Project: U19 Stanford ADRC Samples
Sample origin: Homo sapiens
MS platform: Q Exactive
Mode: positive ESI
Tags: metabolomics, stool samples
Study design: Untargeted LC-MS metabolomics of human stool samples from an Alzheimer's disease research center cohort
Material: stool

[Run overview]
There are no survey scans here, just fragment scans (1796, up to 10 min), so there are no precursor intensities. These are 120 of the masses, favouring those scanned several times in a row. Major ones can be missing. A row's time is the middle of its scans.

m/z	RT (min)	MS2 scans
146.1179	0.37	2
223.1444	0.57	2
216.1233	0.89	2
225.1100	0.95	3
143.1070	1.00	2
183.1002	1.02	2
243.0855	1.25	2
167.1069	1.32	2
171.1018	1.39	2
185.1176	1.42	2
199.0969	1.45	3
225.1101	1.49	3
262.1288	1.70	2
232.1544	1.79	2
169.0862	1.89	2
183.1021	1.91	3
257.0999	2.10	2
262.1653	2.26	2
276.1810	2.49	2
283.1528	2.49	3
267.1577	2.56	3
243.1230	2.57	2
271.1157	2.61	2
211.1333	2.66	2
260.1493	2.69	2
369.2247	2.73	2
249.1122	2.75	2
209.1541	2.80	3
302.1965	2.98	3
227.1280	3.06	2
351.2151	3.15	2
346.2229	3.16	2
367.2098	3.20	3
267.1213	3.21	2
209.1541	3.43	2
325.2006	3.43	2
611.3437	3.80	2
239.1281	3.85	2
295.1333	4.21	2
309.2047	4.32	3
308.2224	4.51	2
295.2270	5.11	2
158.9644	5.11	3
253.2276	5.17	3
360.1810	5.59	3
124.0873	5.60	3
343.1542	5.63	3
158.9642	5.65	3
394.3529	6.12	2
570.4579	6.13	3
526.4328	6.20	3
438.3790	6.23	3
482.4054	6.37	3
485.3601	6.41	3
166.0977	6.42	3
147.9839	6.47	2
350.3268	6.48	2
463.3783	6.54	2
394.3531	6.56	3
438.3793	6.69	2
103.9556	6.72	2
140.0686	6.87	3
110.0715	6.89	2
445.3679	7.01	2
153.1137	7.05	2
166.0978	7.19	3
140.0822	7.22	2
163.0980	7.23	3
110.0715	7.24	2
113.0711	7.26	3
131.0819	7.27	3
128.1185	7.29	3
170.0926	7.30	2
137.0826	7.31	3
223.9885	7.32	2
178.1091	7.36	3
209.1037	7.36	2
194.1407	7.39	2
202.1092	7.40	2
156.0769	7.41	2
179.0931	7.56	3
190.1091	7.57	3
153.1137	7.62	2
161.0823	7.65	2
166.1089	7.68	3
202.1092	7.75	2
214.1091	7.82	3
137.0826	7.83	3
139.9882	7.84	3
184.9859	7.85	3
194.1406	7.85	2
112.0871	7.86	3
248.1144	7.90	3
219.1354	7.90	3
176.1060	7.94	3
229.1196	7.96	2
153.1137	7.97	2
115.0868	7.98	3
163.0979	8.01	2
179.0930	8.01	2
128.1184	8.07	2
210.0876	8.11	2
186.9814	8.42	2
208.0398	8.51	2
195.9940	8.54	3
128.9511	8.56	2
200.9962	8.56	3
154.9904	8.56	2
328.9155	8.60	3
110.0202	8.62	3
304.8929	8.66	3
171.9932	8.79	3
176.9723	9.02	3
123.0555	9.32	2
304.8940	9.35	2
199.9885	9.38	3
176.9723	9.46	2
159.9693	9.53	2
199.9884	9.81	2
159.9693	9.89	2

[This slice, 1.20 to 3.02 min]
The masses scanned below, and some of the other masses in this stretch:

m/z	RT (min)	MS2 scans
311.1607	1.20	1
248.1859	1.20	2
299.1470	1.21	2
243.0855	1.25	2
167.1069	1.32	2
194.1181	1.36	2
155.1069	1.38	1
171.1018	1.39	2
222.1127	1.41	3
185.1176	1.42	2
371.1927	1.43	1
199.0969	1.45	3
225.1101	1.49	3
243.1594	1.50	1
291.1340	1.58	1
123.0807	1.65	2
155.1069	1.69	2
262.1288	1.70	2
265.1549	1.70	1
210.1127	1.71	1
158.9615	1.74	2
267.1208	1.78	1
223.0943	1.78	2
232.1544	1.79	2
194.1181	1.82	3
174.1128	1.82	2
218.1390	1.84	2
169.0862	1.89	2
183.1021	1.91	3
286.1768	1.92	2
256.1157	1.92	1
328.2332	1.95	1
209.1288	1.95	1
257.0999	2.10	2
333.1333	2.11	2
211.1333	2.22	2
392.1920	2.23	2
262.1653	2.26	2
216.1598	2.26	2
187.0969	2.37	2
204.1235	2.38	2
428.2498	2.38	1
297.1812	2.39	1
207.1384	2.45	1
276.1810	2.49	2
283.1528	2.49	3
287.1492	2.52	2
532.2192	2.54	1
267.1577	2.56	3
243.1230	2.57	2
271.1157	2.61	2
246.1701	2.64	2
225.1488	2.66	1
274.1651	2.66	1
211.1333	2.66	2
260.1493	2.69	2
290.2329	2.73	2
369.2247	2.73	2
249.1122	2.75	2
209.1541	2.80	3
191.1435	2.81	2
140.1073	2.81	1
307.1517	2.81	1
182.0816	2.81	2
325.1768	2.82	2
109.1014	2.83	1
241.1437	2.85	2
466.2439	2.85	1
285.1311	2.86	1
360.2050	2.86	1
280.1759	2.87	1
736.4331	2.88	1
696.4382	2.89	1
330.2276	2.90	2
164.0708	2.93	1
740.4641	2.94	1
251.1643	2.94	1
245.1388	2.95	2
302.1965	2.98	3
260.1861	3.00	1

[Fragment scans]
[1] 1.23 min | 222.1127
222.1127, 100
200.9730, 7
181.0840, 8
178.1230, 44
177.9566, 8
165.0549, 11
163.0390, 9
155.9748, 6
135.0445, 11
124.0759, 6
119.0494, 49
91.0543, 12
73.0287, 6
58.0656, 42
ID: Ion formula C12H16NO3+; adduct and structure open.
Annotated peaks:
  58.0656: C3H8N+
  73.0287: C3H5O2+
  91.0543: C7H7+
  119.0494: C8H7O+
  124.0759: C7H10NO+ (C5H6O2 lost)
  135.0445: C8H7O2+ (C4H9NO lost)
  163.0390: C9H7O3+ (C3H9N lost)
  165.0549: C9H9O3+ (C3H7N lost)
  178.1230: C11H16NO+ (CO2 lost)
  222.1127: C12H16NO3+ precursor

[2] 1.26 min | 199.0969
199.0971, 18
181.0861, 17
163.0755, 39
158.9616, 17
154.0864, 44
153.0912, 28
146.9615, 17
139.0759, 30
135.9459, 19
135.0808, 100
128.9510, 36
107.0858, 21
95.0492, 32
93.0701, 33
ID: Ion C10H15O4+, likely [M+H]+ of C10H14O4; structure open.
Annotated peaks:
  93.0701: C7H9+
  95.0492: C6H7O+
  107.0858: C8H11+ (C2H4O4 lost)
  135.0808: C9H11O+ (CH2O2 + H2O lost)
  139.0759: C8H11O2+ (C2H4O2 lost)
  153.0912: C9H13O2+ (CH2O2 lost)
  163.0755: C10H11O2+ (2 H2O lost)
  181.0861: C10H13O3+ (H2O lost)
  199.0971: C10H15O4+ precursor

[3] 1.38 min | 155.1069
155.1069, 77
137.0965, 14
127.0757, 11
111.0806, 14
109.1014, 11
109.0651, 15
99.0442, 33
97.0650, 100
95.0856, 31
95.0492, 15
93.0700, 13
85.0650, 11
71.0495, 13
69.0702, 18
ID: Ion formula C9H15O2+; adduct and structure open.
Annotated peaks:
  69.0702: C5H9+ (C4H6O2 lost)
  71.0495: C4H7O+ (C5H8O lost)
  85.0650: C5H9O+ (C4H6O lost)
  93.0700: C7H9+ (C2H6O2 lost)
  95.0492: C6H7O+ (C3H8O lost)
  95.0856: C7H11+ (C2H4O2 lost)
  97.0650: C6H9O+ (C3H6O lost)
  99.0442: C5H7O2+ (C4H8 lost)
  109.0651: C7H9O+ (C2H6O lost)
  109.1014: C8H13+ (CH2O2 lost)
  111.0806: C7H11O+ (C2H4O lost)
  127.0757: C7H11O2+ (C2H4 lost)
  137.0965: C9H13O+ (H2O lost)
  155.1069: C9H15O2+ precursor

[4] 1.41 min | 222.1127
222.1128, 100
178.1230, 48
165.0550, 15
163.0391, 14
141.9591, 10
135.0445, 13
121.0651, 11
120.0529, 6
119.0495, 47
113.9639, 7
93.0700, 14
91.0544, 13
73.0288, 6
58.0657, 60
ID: Ion formula C12H16NO3+; adduct and structure open.
Annotated peaks:
  58.0657: C3H8N+
  73.0288: C3H5O2+
  91.0544: C7H7+
  93.0700: C7H9+
  119.0495: C8H7O+
  121.0651: C8H9O+
  135.0445: C8H7O2+ (C4H9NO lost)
  163.0391: C9H7O3+ (C3H9N lost)
  165.0550: C9H9O3+ (C3H7N lost)
  178.1230: C11H16NO+ (CO2 lost)
  222.1128: C12H16NO3+ precursor

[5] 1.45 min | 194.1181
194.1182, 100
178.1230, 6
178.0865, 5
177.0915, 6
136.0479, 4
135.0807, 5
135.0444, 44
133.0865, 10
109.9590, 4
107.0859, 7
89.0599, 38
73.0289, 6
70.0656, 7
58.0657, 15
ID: Ion formula C11H16NO2+; adduct and structure open.
Annotated peaks:
  58.0657: C3H8N+
  70.0656: C4H8N+
  73.0289: C3H5O2+
  107.0859: C8H11+ (C3H5NO2 lost)
  135.0444: C8H7O2+ (C3H9N lost)
  135.0807: C9H11O+ (C2H5NO lost)
  177.0915: C11H13O2+ (NH3 lost)
  178.0865: C10H12NO2+ (CH4 lost)
  194.1182: C11H16NO2+ precursor

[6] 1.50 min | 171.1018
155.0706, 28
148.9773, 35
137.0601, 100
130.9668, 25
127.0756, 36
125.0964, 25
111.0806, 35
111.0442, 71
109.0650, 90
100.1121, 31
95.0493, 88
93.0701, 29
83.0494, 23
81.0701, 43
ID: Ion C9H15O3+, likely [M+H]+ of C9H14O3; structure open.
Annotated peaks:
  81.0701: C6H9+ (C3H6O3 lost)
  83.0494: C5H7O+ (C4H8O2 lost)
  93.0701: C7H9+ (C2H6O3 lost)
  95.0493: C6H7O+ (C3H8O2 lost)
  109.0650: C7H9O+ (C2H6O2 lost)
  111.0442: C6H7O2+ (C3H8O lost)
  111.0806: C7H11O+ (C2H4O2 lost)
  125.0964: C8H13O+ (CH2O2 lost)
  127.0756: C7H11O2+ (C2H4O lost)
  137.0601: C8H9O2+
  155.0706: C8H11O3+ (CH4 lost)

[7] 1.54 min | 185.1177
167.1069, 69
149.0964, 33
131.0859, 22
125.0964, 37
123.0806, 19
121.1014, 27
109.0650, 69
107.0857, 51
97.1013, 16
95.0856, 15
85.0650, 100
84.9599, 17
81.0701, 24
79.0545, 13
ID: Ion C10H17O3+, likely [M+H]+ of C10H16O3; structure open.
Annotated peaks:
  79.0545: C6H7+
  81.0701: C6H9+
  85.0650: C5H9O+
  95.0856: C7H11+ (C3H6O3 lost)
  97.1013: C7H13+ (C3H4O3 lost)
  107.0857: C8H11+ (C2H6O3 lost)
  109.0650: C7H9O+ (C3H8O2 lost)
  121.1014: C9H13+ (CH2O2 + H2O lost)
  123.0806: C8H11O+ (C2H6O2 lost)
  125.0964: C8H13O+ (C2H4O2 lost)
  131.0859: C10H11+ (3 H2O lost)
  149.0964: C10H13O+ (2 H2O lost)
  167.1069: C10H15O2+ (H2O lost)
Possible structures for C10H16O3 [M+H]+ (probability):
  3-isopropenyl-6-oxoheptanoic acid, C=C(C)C(CCC(C)=O)CC(=O)O, p=0.14
  something else, p=0.86

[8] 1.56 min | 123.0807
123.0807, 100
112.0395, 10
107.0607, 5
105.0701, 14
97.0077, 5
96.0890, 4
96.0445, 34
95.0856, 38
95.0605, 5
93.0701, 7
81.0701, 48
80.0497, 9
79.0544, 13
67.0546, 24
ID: Ion formula C8H11O+; adduct and structure open.
Annotated peaks:
  67.0546: C5H7+ (C3H4O lost)
  79.0544: C6H7+ (C2H4O lost)
  81.0701: C6H9+ (C2H2O lost)
  93.0701: C7H9+ (CH2O lost)
  95.0856: C7H11+ (CO lost)
  105.0701: C8H9+ (H2O lost)
  123.0807: C8H11O+ precursor

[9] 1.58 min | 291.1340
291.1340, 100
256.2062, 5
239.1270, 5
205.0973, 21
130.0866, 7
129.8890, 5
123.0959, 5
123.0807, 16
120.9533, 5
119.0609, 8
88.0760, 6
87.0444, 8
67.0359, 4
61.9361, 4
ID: Ion C15H19N2O4+, likely [M+H]+ of C15H18N2O4; structure open.
Annotated peaks:
  87.0444: C4H7O2+
  88.0760: C4H10NO+
  119.0609: C7H7N2+
  123.0807: C8H11O+
  130.0866: C6H12NO2+
  205.0973: C11H13N2O2+ (C4H6O2 lost)
  291.1340: C15H19N2O4+ precursor

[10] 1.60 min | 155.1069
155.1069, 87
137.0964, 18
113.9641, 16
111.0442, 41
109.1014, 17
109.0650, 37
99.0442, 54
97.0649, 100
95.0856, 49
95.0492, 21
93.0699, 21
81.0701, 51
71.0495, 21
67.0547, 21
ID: Ion C9H15O2+, likely [M+H]+ of C9H14O2; structure open.
Annotated peaks:
  67.0547: C5H7+ (C4H8O2 lost)
  71.0495: C4H7O+ (C5H8O lost)
  81.0701: C6H9+ (C3H6O2 lost)
  93.0699: C7H9+ (C2H6O2 lost)
  95.0492: C6H7O+ (C3H8O lost)
  95.0856: C7H11+ (C2H4O2 lost)
  97.0649: C6H9O+ (C3H6O lost)
  99.0442: C5H7O2+ (C4H8 lost)
  109.0650: C7H9O+ (C2H6O lost)
  109.1014: C8H13+ (CH2O2 lost)
  111.0442: C6H7O2+ (C3H8 lost)
  137.0964: C9H13O+ (H2O lost)
  155.1069: C9H15O2+ precursor

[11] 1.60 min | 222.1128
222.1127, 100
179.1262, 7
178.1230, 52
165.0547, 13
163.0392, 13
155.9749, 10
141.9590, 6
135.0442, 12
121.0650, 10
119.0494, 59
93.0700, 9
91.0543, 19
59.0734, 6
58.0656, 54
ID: Ion formula C12H16NO3+; adduct and structure open.
Annotated peaks:
  58.0656: C3H8N+
  91.0543: C7H7+
  93.0700: C7H9+
  119.0494: C8H7O+
  121.0650: C8H9O+
  135.0442: C8H7O2+ (C4H9NO lost)
  163.0392: C9H7O3+ (C3H9N lost)
  165.0547: C9H9O3+ (C3H7N lost)
  178.1230: C11H16NO+ (CO2 lost)
  222.1127: C12H16NO3+ precursor

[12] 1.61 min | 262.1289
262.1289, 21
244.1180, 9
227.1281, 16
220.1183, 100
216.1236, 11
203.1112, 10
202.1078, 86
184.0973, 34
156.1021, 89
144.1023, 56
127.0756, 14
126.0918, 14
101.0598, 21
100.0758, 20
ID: Ion C11H20NO6+, likely [M+H]+ of C11H19NO6; structure open. Likely class: Carboxylic acids and derivatives.
Annotated peaks:
  100.0758: C5H10NO+
  101.0598: C5H9O2+
  126.0918: C7H12NO+
  127.0756: C7H11O2+
  144.1023: C7H14NO2+
  156.1021: C8H14NO2+
  184.0973: C9H14NO3+ (C2H6O3 lost)
  202.1078: C9H16NO4+ (C2H4O2 lost)
  216.1236: C10H18NO4+ (CH2O2 lost)
  220.1183: C9H18NO5+ (C2H2O lost)
  244.1180: C11H18NO5+ (H2O lost)
  262.1289: C11H20NO6+ precursor

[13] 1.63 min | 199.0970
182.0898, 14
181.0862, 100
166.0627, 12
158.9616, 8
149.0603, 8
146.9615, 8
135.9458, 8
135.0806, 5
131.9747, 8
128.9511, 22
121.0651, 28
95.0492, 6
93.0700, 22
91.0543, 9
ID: Ion C10H15O4+, likely [M+H]+ of C10H14O4; structure open.
Annotated peaks:
  91.0543: C7H7+
  93.0700: C7H9+
  95.0492: C6H7O+
  121.0651: C8H9O+ (C2H6O3 lost)
  135.0806: C9H11O+ (CH2O2 + H2O lost)
  149.0603: C9H9O2+
  166.0627: C9H10O3+•
  181.0862: C10H13O3+ (H2O lost)

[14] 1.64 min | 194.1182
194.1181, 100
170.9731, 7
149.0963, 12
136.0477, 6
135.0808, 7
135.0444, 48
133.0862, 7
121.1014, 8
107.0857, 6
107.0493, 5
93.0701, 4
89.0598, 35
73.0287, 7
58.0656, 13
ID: Ion formula C11H16NO2+; adduct and structure open.
Annotated peaks:
  58.0656: C3H8N+
  73.0287: C3H5O2+
  93.0701: C7H9+
  107.0493: C7H7O+ (C4H9NO lost)
  107.0857: C8H11+ (C3H5NO2 lost)
  121.1014: C9H13+ (C2H3NO2 lost)
  135.0444: C8H7O2+ (C3H9N lost)
  135.0808: C9H11O+ (C2H5NO lost)
  149.0963: C10H13O+ (CH3NO lost)
  194.1181: C11H16NO2+ precursor

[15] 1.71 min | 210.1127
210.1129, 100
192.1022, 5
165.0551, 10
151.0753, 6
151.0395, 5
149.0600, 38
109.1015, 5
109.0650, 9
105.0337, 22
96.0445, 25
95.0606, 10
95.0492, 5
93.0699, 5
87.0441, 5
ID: Ion formula C11H16NO3+; adduct and structure open.
Annotated peaks:
  87.0441: C4H7O2+
  93.0699: C7H9+
  95.0492: C6H7O+
  96.0445: C5H6NO+
  105.0337: C7H5O+
  109.0650: C7H9O+
  109.1015: C8H13+
  149.0600: C9H9O2+ (C2H7NO lost)
  151.0395: C8H7O3+ (C3H9N lost)
  151.0753: C9H11O2+ (C2H5NO lost)
  165.0551: C9H9O3+ (C2H7N lost)
  192.1022: C11H14NO2+ (H2O lost)
  210.1129: C11H16NO3+ precursor

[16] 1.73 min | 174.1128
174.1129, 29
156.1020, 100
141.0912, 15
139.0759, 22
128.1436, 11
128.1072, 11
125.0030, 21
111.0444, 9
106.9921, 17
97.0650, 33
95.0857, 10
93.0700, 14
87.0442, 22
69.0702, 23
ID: Ion C8H16NO3+, likely [M+H]+ of C8H15NO3; structure open.
Annotated peaks:
  69.0702: C5H9+
  87.0442: C4H7O2+ (C4H9NO lost)
  93.0700: C7H9+
  95.0857: C7H11+ (CH5NO3 lost)
  97.0650: C6H9O+ (C2H7NO2 lost)
  111.0444: C6H7O2+
  128.1072: C7H14NO+ (CH2O2 lost)
  139.0759: C8H11O2+ (H2O + NH3 lost)
  156.1020: C8H14NO2+ (H2O lost)
  174.1129: C8H16NO3+ precursor

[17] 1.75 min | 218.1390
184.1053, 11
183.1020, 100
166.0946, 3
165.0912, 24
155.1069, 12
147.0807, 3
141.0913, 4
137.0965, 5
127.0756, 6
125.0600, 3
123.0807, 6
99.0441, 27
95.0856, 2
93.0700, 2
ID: Ion C10H20NO4+, likely [M+NH4]+ of C10H16O4; structure open.
Annotated peaks:
  99.0441: C5H7O2+
  123.0807: C8H11O+
  127.0756: C7H11O2+ (C3H9NO2 lost)
  137.0965: C9H13O+
  141.0913: C8H13O2+ (C2H7NO2 lost)
  155.1069: C9H15O2+ (CH5NO2 lost)
  165.0912: C10H13O2+ (2 H2O + NH3 lost)
  183.1020: C10H15O3+ (H2O + NH3 lost)
Possible structures for C10H16O4 [M+NH4]+ (probability):
  6,9-dioxo-decanoic acid, CC(=O)CCC(=O)CCCCC(=O)O, p=0.18
  something else, p=0.82

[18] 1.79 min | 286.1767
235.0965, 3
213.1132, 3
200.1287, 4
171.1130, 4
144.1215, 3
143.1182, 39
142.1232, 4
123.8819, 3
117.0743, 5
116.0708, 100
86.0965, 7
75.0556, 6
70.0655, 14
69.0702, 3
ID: Ion C13H24N3O4+, likely [M+H]+ of C13H23N3O4; structure open. Likely class: Carboxylic acids and derivatives.
Annotated peaks:
  70.0655: C4H8N+
  75.0556: C2H7N2O+
  86.0965: C5H12N+
  116.0708: C5H10NO2+
  142.1232: C8H16NO+
  143.1182: C7H15N2O+
  171.1130: C8H15N2O2+
Possible structures for C13H23N3O4 [M+H]+ (probability):
  Ala-Val-Pro, CC(N)C(=O)NC(C(=O)N1CCCC1C(=O)O)C(C)C, p=0.51
  Val-Ala-Pro, CC(NC(=O)C(N)C(C)C)C(=O)N1CCCC1C(=O)O, p=0.04
  CC(C)CC(N)C(=O)NCC(=O)N1CCCC1C(=O)O, p=0.04
  something else, p=0.41

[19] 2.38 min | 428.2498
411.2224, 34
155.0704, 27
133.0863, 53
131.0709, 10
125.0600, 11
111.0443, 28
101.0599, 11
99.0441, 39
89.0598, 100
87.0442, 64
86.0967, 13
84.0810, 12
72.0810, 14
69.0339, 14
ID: Ion C18H38NO10+, likely [M+NH4]+ of C18H34O10; structure open.
Annotated peaks:
  69.0339: C4H5O+
  87.0442: C4H7O2+
  89.0598: C4H9O2+
  99.0441: C5H7O2+
  101.0599: C5H9O2+
  111.0443: C6H7O2+
  125.0600: C7H9O2+
  131.0709: C6H11O3+
  133.0863: C6H13O3+
  155.0704: C8H11O3+
  411.2224: C18H35O10+ (NH3 lost)
Possible structures for C18H34O10 [M+NH4]+ (probability):
  OCCOCCOCCOC1COC2C(OCCOCCOCCO)COC12 (in silico), p=0.15
  something else, p=0.85

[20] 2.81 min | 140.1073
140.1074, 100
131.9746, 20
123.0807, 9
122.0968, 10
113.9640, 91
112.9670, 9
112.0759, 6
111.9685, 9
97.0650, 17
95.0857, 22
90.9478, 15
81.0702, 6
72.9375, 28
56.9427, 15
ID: Ion formula probably C8H14NO+. Much of the strong signal is not assigned to this ion.

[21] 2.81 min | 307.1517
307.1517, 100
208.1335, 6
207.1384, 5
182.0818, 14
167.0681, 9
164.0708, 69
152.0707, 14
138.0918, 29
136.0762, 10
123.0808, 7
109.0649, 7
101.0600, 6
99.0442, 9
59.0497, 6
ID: Ion formula probably C15H24NaO5+. A better scan would help confirm this. Much of the strong signal is not assigned to this ion.

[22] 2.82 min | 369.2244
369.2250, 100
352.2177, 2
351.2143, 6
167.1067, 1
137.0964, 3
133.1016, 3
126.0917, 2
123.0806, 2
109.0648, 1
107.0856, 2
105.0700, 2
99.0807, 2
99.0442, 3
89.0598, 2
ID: Ion C18H34NaO6+, likely [M+Na]+ of C18H34O6; structure open. A better scan would help confirm this.
Annotated peaks:
  89.0598: C4H9O2+
  99.0442: C5H7O2+
  99.0807: C6H11O+
  105.0700: C8H9+
  107.0856: C8H11+
  109.0648: C7H9O+
  123.0806: C8H11O+
  133.1016: C10H13+
  137.0964: C9H13O+
  167.1067: C10H15O2+
  351.2143: C18H32NaO5+ (H2O lost)
  369.2250: C18H34NaO6+ precursor
Possible structures for C18H34O6 [M+Na]+ (probability):
  Sorbitan monolaurate, CCCCCCCCCCCC(=O)OCC(O)C1OCC(O)C1O, p=0.31
  something else, p=0.69

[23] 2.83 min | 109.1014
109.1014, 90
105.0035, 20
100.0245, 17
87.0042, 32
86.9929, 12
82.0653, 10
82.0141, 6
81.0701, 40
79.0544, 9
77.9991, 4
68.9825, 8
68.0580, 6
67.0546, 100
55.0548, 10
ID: Ion C8H13+, likely [M+H-H2O]+ of C8H14O; structure open. A better scan would help confirm this.
Annotated peaks:
  55.0548: C4H7+ (C4H6 lost)
  67.0546: C5H7+ (C3H6 lost)
  79.0544: C6H7+ (C2H6 lost)
  81.0701: C6H9+ (C2H4 lost)
  109.1014: C8H13+ precursor

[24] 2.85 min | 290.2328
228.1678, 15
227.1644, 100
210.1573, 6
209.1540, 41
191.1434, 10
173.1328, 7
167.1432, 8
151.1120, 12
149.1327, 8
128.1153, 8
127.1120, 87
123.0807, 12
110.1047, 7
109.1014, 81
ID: Ion C15H32NO4+, likely [M+NH4]+ of C15H28O4; structure open.
Annotated peaks:
  109.1014: C8H13+
  123.0807: C8H11O+
  127.1120: C8H15O+
  149.1327: C11H17+
  151.1120: C10H15O+
  173.1328: C13H17+
  191.1434: C13H19O+
  209.1540: C13H21O2+
  227.1644: C13H23O3+

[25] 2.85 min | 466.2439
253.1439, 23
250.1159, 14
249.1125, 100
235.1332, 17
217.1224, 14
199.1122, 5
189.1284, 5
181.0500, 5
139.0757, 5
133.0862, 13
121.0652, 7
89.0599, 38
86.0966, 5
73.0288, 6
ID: Ion formula probably C24H36NO8+.
Annotated peaks:
  73.0288: C3H5O2+
  89.0599: C4H9O2+
  121.0652: C8H9O+
  133.0862: C6H13O3+
  139.0757: C8H11O2+
  181.0500: C9H9O4+
  189.1284: C13H17O+
  199.1122: C14H15O+
  217.1224: C14H17O2+
  235.1332: C14H19O3+
  249.1125: C14H17O4+
  253.1439: C14H21O4+

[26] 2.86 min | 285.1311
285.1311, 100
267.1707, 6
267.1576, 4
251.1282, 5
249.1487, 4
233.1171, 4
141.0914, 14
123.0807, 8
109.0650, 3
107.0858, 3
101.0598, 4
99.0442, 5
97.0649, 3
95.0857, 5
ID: Ion formula probably C12H22NaO6+. This ion alone may not settle the call.
Annotated peaks:
  95.0857: C7H11+
  97.0649: C6H9O+
  99.0442: C5H7O2+
  101.0598: C5H9O2+
  107.0858: C8H11+
  109.0650: C7H9O+
  123.0807: C8H11O+
  141.0914: C8H13O2+
  285.1311: C12H22NaO6+ precursor

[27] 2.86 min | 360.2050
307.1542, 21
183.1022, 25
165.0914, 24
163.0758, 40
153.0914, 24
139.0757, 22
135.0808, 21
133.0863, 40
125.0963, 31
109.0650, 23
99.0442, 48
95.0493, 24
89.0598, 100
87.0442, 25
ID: Small ions: 135.0808 C9H11O+, 133.0863 C6H13O3+, 125.0963 C8H13O+, 109.0650 C7H9O+, 99.0442 C5H7O2+, 95.0493 C6H7O+, 89.0598 C4H9O2+, 87.0442 C4H7O2+. Often a marker: 133.0863 (polyethylene glycol unit), 89.0598 (polyethylene glycol unit); isomers are possible. Tentative formulas, best first: C16H31N3O4P+, score 0.28. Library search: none.

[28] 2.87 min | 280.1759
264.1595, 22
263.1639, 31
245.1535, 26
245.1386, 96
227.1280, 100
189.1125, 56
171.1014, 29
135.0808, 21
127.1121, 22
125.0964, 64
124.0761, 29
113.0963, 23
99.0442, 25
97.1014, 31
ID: Ion formula probably C12H26NO6+.
Annotated peaks:
  97.1014: C7H13+
  99.0442: C5H7O2+
  113.0963: C7H13O+
  125.0964: C8H13O+
  127.1121: C8H15O+
  135.0808: C9H11O+
  171.1014: C9H15O3+
  189.1125: C9H17O4+ (C3H9NO2 lost)
  227.1280: C12H19O4+ (2 H2O + NH3 lost)
  245.1386: C12H21O5+ (H2O + NH3 lost)

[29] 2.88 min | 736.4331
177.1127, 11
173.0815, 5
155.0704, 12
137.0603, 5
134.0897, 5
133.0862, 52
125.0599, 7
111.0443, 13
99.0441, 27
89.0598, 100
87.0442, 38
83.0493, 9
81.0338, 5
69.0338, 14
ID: Ion C32H66NO17+, likely [M+NH4]+ of C32H62O17; structure open.
Annotated peaks:
  69.0338: C4H5O+
  81.0338: C5H5O+
  83.0493: C5H7O+
  87.0442: C4H7O2+
  89.0598: C4H9O2+
  99.0441: C5H7O2+
  111.0443: C6H7O2+
  125.0599: C7H9O2+
  133.0862: C6H13O3+
  137.0603: C8H9O2+
  155.0704: C8H11O3+
  173.0815: C8H13O4+
  177.1127: C8H17O4+
Possible structures for C32H62O17 [M+NH4]+ (probability):
  OCCOCCOCCOCCOCCOCCOCCOC1COC2C(OCCOCCOCCOCCOCCOCCO)COC12 (in silico), p=0.12
  something else, p=0.88

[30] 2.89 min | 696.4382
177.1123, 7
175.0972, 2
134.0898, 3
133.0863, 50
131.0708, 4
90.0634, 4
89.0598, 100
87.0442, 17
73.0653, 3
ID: [M+NH4]+ of C30H62O16, probably HO-PEG15-OH, OCCOCCOCCOCCOCCOCCOCCOCCOCCOCCOCCOCCOCCOCCOCCO. Likely class: Organooxygen compounds.
Annotated peaks:
  87.0442: C4H7O2+
  89.0598: C4H9O2+
  133.0863: C6H13O3+
  177.1123: C8H17O4+
Possible structures for C30H62O16 [M+NH4]+ (probability):
  HO-PEG15-OH, OCCOCCOCCOCCOCCOCCOCCOCCOCCOCCOCCOCCOCCOCCOCCO, p=0.89
  something else, p=0.11

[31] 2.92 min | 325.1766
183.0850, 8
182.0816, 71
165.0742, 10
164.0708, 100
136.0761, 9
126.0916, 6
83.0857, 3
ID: Ion formula probably C16H25N2O5+. This ion alone may not settle the call.
Annotated peaks:
  126.0916: C7H12NO+
  136.0761: C8H10NO+
  164.0708: C9H10NO2+
  182.0816: C9H12NO3+

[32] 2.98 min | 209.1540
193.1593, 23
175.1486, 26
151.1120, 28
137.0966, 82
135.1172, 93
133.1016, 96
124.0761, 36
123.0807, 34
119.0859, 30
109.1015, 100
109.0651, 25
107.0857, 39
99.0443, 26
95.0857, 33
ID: Ion formula C13H21O2+; adduct and structure open.
Annotated peaks:
  95.0857: C7H11+
  99.0443: C5H7O2+
  107.0857: C8H11+
  109.0651: C7H9O+
  109.1015: C8H13+
  119.0859: C9H11+ (C4H10O2 lost)
  123.0807: C8H11O+ (C5H10O lost)
  133.1016: C10H13+ (C3H8O2 lost)
  135.1172: C10H15+ (C3H6O2 lost)
  137.0966: C9H13O+ (C4H8O lost)
  151.1120: C10H15O+ (C3H6O lost)

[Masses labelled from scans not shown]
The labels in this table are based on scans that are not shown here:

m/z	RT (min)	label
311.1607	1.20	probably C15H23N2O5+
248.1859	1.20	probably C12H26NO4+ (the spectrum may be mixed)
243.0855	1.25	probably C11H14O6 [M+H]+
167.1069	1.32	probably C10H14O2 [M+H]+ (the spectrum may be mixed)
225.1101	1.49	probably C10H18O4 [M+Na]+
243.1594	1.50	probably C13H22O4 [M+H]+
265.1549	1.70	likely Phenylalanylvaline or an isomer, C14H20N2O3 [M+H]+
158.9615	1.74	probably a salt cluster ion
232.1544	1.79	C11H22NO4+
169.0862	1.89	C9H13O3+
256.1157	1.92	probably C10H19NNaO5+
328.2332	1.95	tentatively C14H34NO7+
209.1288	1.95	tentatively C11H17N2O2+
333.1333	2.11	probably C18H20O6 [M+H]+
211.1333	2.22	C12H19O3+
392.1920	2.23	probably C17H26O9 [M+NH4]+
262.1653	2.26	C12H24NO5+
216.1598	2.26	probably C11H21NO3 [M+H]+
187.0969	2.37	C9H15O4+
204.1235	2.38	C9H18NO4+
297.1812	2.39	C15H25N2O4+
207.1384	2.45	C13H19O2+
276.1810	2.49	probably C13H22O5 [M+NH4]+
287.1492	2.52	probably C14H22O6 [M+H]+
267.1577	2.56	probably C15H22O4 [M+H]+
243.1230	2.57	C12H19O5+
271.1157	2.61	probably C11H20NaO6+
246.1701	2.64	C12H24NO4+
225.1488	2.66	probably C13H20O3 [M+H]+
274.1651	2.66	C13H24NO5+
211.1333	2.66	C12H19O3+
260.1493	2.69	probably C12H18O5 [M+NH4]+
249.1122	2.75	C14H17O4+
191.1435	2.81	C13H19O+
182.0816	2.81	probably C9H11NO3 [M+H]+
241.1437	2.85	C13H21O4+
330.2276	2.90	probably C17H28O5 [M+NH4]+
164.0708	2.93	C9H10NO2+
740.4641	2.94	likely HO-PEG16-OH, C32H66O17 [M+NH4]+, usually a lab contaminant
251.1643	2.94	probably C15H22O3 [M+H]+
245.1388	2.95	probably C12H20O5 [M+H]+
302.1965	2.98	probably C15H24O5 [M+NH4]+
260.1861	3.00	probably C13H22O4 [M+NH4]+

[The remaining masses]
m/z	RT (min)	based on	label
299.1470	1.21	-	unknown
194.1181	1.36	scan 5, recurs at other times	C11H16NO2+ (perhaps background, or a peak's tail)
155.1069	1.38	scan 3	C9H15O2+
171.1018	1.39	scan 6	probably C9H14O3 [M+H]+
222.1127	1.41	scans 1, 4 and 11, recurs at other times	C12H16NO3+ (perhaps background, or a peak's tail)
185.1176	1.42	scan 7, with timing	probably [M+H-H2O]+ of the molecule that gives 225.1101 (C10H18O4)
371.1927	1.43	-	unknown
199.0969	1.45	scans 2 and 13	probably C10H14O4 [M+H]+
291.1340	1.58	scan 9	probably C15H18N2O4 [M+H]+
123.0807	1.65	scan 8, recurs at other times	C8H11O+ (perhaps background, or a peak's tail)
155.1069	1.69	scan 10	probably C9H14O2 [M+H]+
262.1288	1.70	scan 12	probably C11H19NO6 [M+H]+
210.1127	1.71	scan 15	C11H16NO3+
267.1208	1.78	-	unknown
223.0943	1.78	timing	probably [M+Na]+ of the molecule that gives 218.1390 (C10H16O4)
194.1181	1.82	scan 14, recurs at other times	C11H16NO2+ (perhaps background, or a peak's tail)
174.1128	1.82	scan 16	probably C8H15NO3 [M+H]+
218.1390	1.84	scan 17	probably C10H16O4 [M+NH4]+
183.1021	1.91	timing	probably [M+H-H2O]+ of the molecule that gives 218.1390 (C10H16O4)
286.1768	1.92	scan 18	probably C13H23N3O4 [M+H]+
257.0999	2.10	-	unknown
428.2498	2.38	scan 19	probably C18H34O10 [M+NH4]+, in a PEG-type series, so probably a contaminant
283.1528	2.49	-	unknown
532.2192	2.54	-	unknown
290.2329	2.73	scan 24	probably C15H28O4 [M+NH4]+
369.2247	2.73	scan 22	probably C18H34O6 [M+Na]+
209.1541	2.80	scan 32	C13H21O2+
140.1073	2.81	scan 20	tentatively C8H14NO+ (the spectrum may be mixed)
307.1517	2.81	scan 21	tentatively C15H24NaO5+ (the spectrum may be mixed)
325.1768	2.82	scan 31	tentatively C16H25N2O5+
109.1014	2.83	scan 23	probably C8H14O [M+H-H2O]+
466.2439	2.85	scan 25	tentatively C24H36NO8+
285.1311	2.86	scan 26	tentatively C12H22NaO6+
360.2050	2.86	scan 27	unknown
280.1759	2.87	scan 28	tentatively C12H26NO6+
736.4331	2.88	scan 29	probably C32H62O17 [M+NH4]+, in a PEG-type series, so probably a contaminant
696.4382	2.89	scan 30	likely HO-PEG15-OH, C30H62O16 [M+NH4]+, usually a lab contaminant

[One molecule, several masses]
- At 1.49 min, 2 masses probably come from one molecule, C10H18O4: 225.1101 [M+Na]+ and 185.1176 [M+H-H2O]+.
- At 1.84 min, 3 masses probably come from one molecule, C10H16O4: 218.1390 [M+NH4]+, 223.0943 [M+Na]+ and 183.1021 [M+H-H2O]+.